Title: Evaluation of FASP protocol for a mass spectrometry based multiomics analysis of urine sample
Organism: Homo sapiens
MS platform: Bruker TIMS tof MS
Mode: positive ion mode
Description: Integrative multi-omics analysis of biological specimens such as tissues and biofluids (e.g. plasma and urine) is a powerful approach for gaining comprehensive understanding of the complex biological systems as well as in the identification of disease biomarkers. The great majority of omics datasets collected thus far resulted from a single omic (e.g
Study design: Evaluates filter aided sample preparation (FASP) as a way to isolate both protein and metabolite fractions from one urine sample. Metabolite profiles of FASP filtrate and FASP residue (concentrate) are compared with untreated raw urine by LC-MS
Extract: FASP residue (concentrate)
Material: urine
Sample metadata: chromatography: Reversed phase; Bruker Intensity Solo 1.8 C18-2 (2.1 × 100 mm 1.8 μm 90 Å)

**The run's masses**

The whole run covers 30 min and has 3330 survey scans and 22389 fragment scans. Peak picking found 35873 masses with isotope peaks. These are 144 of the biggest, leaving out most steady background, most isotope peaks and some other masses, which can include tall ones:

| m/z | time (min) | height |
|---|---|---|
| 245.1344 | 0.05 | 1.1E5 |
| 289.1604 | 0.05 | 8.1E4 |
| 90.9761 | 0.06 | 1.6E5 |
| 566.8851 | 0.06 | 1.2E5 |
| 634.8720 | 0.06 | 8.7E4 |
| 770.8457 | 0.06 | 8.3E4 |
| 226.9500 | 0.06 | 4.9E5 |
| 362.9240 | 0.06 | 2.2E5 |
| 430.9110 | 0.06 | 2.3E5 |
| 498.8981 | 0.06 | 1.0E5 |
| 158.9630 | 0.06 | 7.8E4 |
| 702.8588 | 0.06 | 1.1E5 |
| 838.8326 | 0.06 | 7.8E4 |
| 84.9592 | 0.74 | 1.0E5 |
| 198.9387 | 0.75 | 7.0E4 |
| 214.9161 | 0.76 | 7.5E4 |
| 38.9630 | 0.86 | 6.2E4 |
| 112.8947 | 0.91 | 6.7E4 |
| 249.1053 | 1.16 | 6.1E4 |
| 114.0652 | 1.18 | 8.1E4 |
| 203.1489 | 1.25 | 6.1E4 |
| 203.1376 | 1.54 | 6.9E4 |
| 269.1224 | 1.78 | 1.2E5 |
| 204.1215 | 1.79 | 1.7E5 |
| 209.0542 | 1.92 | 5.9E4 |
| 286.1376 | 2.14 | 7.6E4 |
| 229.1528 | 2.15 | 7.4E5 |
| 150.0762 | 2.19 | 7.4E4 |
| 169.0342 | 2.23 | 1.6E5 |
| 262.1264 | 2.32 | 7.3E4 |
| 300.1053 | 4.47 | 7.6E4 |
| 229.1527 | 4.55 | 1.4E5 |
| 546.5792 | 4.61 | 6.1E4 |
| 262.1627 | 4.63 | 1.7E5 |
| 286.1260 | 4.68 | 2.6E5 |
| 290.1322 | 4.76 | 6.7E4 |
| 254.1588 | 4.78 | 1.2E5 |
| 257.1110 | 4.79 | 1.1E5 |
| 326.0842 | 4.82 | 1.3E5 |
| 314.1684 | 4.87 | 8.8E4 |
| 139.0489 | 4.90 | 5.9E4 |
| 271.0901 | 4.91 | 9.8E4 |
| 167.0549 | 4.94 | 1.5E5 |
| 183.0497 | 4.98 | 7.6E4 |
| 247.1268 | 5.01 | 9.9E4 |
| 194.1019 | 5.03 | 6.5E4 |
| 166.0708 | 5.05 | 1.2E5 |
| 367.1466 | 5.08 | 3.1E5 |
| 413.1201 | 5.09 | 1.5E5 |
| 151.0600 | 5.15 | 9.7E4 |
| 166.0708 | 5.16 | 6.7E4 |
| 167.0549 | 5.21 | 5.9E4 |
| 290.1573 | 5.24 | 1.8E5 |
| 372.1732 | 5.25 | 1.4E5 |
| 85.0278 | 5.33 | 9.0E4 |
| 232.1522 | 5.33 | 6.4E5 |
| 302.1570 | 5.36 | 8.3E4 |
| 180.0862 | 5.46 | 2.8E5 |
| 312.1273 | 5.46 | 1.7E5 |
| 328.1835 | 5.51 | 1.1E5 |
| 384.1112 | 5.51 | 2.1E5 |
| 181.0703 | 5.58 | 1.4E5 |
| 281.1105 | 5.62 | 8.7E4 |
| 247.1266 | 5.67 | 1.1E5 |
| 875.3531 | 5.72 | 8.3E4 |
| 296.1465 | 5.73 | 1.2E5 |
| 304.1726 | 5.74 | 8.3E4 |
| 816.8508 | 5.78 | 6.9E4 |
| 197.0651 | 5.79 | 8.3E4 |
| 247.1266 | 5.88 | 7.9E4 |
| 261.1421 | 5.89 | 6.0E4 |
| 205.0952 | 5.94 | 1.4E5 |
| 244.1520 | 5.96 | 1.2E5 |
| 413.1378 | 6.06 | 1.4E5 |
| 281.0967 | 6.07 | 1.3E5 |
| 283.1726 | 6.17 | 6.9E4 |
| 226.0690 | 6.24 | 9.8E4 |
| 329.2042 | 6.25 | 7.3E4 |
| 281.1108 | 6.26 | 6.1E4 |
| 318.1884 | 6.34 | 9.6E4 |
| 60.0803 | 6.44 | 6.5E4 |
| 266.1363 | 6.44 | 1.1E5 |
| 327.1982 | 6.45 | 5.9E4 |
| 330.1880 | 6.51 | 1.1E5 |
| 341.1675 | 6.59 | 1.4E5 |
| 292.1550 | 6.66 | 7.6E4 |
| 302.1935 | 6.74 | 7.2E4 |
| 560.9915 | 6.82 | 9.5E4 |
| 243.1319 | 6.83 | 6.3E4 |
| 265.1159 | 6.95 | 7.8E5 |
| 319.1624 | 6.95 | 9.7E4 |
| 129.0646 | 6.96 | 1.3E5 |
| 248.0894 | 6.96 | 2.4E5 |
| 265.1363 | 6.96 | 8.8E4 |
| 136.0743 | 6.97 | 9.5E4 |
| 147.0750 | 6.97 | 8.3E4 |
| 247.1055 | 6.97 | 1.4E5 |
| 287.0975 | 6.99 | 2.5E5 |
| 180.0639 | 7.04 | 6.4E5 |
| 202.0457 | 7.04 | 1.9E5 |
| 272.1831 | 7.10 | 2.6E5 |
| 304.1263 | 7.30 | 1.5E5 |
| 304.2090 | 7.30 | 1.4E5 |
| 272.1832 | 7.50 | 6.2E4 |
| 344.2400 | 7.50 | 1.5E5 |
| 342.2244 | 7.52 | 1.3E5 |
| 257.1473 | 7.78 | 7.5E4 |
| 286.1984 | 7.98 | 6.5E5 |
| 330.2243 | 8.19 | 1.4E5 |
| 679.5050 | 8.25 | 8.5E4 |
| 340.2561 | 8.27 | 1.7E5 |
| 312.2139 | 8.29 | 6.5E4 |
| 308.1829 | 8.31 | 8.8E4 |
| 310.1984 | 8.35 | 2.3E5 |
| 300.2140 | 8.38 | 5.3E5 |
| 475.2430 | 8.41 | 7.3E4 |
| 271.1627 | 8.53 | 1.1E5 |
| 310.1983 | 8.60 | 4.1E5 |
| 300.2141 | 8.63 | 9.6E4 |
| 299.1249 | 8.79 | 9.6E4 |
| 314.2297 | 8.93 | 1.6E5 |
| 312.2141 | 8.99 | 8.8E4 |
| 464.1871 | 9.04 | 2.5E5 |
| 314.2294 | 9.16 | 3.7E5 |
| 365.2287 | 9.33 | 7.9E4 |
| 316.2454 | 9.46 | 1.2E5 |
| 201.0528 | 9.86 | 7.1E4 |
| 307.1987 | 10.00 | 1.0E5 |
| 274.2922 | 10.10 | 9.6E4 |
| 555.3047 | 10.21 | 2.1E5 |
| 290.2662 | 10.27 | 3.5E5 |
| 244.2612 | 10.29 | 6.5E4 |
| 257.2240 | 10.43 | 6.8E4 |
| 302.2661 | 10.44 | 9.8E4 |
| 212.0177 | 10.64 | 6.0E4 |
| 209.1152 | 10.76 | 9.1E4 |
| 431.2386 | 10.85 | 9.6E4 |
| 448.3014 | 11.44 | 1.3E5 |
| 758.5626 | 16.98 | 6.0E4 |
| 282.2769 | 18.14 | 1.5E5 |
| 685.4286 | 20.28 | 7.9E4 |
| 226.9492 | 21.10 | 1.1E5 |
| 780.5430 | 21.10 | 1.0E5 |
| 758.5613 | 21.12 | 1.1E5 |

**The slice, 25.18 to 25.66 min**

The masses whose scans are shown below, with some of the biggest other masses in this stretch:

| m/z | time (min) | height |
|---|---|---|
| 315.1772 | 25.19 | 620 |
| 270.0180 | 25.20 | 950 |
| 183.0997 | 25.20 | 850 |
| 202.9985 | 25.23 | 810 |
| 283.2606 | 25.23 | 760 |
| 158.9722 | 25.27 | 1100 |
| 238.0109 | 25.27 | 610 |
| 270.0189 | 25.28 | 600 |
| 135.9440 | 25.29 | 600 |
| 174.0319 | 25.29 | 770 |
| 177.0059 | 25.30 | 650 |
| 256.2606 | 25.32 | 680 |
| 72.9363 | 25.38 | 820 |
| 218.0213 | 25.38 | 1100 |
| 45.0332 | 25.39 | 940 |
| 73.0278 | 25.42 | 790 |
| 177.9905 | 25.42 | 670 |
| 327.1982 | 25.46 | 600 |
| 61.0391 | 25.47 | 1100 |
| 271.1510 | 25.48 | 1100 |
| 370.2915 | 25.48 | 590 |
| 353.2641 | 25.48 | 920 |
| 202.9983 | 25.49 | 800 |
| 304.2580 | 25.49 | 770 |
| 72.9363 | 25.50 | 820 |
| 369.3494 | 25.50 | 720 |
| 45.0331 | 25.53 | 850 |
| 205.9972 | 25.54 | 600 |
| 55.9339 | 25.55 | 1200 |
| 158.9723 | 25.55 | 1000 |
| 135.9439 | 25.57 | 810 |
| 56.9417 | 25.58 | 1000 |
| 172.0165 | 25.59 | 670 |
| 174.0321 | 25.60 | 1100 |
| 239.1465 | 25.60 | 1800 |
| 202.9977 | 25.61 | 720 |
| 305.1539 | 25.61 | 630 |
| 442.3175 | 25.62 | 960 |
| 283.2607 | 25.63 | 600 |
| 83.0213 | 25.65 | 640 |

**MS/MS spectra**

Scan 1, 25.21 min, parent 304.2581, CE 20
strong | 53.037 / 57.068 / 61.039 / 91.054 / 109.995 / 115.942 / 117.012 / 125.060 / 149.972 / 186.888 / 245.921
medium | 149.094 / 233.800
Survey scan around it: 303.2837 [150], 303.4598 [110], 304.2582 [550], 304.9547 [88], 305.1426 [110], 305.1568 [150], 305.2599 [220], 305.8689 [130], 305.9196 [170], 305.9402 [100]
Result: The ion is C18H35NNaO+. This ion alone may not settle the call. Some main peaks are unassigned, so the spectrum may be mixed. The spectrum may be mixed.

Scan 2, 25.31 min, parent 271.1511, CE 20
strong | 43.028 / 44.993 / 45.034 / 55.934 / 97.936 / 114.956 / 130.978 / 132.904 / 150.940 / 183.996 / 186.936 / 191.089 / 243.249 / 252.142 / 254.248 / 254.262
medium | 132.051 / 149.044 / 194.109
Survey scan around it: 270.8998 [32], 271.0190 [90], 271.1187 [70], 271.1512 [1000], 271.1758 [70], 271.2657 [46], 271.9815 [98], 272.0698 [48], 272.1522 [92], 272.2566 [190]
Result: Low-mass fragments fit 149.044 C5H9O5+, 45.034 C2H5O+. No confident formula. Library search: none.

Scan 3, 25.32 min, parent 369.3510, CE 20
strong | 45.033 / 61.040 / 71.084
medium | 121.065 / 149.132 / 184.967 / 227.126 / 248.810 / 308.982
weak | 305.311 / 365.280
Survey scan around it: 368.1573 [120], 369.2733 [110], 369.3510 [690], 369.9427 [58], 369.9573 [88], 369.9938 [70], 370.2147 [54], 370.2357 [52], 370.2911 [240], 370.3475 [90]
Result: Low-mass fragments fit 149.132 C11H17+, 45.033 C2H5O+. No confident formula. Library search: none.

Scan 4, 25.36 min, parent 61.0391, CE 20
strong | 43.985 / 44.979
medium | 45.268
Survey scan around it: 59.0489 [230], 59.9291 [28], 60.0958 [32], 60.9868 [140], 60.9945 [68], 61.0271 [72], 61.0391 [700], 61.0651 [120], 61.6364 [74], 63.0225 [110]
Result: Ion formula probably CH5N2O+. Some main peaks are unassigned, so the spectrum may be mixed.

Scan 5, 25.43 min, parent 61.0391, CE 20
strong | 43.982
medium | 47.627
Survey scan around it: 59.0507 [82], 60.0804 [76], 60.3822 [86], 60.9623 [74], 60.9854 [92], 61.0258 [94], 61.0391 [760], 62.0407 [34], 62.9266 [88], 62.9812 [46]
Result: Ion formula probably CH5N2O+. A better scan would help confirm this. Some main peaks are unassigned, so the spectrum may be mixed.

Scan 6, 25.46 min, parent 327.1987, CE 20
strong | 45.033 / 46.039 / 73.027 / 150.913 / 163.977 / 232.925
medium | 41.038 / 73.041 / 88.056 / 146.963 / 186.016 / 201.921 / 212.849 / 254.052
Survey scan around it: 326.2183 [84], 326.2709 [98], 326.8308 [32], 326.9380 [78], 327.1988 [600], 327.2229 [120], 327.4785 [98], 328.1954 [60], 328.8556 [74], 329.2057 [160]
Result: Low-mass fragments fit 73.027 C3H5O2+, 45.033 C2H5O+. No confident formula. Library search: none.

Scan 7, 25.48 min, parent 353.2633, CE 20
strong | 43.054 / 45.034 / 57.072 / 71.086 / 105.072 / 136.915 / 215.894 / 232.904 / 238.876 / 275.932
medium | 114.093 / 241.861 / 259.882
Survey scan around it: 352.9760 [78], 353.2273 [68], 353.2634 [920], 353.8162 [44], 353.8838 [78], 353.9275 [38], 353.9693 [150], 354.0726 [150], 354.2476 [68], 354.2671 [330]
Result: Low-mass fragments fit 45.034 C2H5O+, 43.054 C3H7+. No confident formula. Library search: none.

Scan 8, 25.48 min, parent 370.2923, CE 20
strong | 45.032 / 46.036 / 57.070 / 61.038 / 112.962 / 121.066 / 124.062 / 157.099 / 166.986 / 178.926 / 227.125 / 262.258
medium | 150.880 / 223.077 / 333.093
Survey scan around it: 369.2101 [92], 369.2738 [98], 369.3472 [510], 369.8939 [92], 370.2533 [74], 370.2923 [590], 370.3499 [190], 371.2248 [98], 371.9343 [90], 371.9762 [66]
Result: Ion formula probably C21H40NO4+. A better scan would help confirm this. Some main peaks are unassigned, so the spectrum may be mixed.

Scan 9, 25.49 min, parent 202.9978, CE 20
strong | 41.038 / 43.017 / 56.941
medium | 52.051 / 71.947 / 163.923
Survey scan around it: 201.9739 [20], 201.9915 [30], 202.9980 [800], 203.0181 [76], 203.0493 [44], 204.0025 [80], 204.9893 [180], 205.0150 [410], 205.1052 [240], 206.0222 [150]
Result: Likely inorganic or metal-containing ion. A better scan would help confirm this.

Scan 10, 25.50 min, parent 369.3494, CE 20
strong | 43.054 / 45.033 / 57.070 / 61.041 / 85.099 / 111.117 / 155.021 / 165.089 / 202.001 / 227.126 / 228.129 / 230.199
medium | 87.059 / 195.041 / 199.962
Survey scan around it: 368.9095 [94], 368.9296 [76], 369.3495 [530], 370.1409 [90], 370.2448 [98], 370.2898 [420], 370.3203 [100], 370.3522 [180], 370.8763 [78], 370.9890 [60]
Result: Low-mass fragments fit 57.070 C4H9+, 45.033 C2H5O+, 43.054 C3H7+. No confident formula. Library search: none.

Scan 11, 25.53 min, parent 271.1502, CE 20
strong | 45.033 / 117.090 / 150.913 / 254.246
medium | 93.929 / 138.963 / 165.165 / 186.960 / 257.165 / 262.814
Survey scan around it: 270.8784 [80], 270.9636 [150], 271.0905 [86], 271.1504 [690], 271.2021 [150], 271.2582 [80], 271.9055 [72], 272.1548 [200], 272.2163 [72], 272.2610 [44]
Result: Low-mass fragments fit 117.090 C6H13O2+, 45.033 C2H5O+. No confident formula. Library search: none.

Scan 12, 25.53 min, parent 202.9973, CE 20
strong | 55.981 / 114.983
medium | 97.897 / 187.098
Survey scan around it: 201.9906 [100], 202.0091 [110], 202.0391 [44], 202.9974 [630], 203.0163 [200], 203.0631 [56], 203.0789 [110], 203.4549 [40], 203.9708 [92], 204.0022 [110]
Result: Likely inorganic or metal-containing ion.

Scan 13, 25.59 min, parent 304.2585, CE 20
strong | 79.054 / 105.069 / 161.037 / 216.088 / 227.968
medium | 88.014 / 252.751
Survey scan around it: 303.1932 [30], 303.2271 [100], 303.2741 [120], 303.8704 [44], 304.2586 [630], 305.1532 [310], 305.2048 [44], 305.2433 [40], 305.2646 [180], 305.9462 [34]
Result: Ion formula probably C18H35NNaO+. This ion alone may not settle the call.

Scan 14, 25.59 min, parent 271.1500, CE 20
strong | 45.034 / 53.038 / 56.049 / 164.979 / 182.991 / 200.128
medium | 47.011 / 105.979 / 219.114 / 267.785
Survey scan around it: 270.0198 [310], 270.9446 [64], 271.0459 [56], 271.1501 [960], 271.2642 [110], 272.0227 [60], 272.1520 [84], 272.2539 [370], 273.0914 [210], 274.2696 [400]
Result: Low-mass fragments fit 56.049 C3H6N+, 53.038 C4H5+. No confident formula. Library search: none.

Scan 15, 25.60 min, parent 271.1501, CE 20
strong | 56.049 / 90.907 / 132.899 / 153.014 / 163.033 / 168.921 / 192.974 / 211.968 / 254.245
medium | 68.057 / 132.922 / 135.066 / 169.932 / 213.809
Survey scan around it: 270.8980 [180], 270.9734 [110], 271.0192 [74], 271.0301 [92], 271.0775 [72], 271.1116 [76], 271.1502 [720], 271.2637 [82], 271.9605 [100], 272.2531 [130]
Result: Low-mass fragments fit 135.066 C6H7N4+, 56.049 C3H6N+. No confident formula. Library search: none. The spectrum may be mixed.

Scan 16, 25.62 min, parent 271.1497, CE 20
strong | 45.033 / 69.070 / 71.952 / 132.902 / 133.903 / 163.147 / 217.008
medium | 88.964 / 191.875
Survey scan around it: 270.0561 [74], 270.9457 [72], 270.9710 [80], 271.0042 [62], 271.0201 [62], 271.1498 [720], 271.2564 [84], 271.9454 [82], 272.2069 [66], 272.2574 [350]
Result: Low-mass fragments fit 45.033 C2H5O+. No confident formula. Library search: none.

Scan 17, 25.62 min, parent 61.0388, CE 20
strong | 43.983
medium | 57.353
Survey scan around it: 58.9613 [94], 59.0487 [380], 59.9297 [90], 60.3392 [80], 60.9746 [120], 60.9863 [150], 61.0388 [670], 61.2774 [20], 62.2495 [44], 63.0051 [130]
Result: Ion formula probably CH5N2O+. A better scan would help confirm this. Some main peaks are unassigned, so the spectrum may be mixed.

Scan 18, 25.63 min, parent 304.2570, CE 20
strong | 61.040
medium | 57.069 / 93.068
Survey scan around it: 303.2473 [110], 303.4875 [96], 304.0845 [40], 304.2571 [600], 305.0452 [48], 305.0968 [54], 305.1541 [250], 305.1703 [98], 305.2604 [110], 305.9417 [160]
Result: Ion formula probably C18H35NNaO+. This ion alone may not settle the call.

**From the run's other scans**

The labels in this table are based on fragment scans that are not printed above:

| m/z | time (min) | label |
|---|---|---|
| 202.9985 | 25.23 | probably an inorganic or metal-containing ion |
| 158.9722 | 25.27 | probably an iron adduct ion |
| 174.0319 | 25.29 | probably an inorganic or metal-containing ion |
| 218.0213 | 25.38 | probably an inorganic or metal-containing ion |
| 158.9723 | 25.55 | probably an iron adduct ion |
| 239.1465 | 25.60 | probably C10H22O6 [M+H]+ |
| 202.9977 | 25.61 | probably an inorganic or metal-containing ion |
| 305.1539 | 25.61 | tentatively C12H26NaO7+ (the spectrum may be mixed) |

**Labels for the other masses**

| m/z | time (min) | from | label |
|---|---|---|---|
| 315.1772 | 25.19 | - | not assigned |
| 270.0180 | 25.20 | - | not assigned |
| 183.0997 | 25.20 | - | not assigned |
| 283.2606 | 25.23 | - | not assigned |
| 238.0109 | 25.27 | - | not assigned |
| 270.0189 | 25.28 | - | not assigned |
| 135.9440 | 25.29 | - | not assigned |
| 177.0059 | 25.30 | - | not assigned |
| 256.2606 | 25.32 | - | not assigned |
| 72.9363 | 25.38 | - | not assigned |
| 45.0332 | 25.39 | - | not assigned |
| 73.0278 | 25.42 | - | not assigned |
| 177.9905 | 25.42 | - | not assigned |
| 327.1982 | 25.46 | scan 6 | not assigned |
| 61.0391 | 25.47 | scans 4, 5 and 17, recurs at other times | tentatively CH5N2O+ (the spectrum may be mixed) (perhaps background, or a peak's tail) |
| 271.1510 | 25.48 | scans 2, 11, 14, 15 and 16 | not assigned |
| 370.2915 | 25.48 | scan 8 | tentatively C21H40NO4+ (the spectrum may be mixed) |
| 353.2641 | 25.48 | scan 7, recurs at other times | not assigned (perhaps background, or a peak's tail) |
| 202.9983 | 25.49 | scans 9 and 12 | probably an inorganic or metal-containing ion |
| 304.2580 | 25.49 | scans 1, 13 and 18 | probably C18H35NNaO+ (the spectrum may be mixed) |
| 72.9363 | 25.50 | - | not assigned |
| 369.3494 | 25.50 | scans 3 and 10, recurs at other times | not assigned (perhaps background, or a peak's tail) |
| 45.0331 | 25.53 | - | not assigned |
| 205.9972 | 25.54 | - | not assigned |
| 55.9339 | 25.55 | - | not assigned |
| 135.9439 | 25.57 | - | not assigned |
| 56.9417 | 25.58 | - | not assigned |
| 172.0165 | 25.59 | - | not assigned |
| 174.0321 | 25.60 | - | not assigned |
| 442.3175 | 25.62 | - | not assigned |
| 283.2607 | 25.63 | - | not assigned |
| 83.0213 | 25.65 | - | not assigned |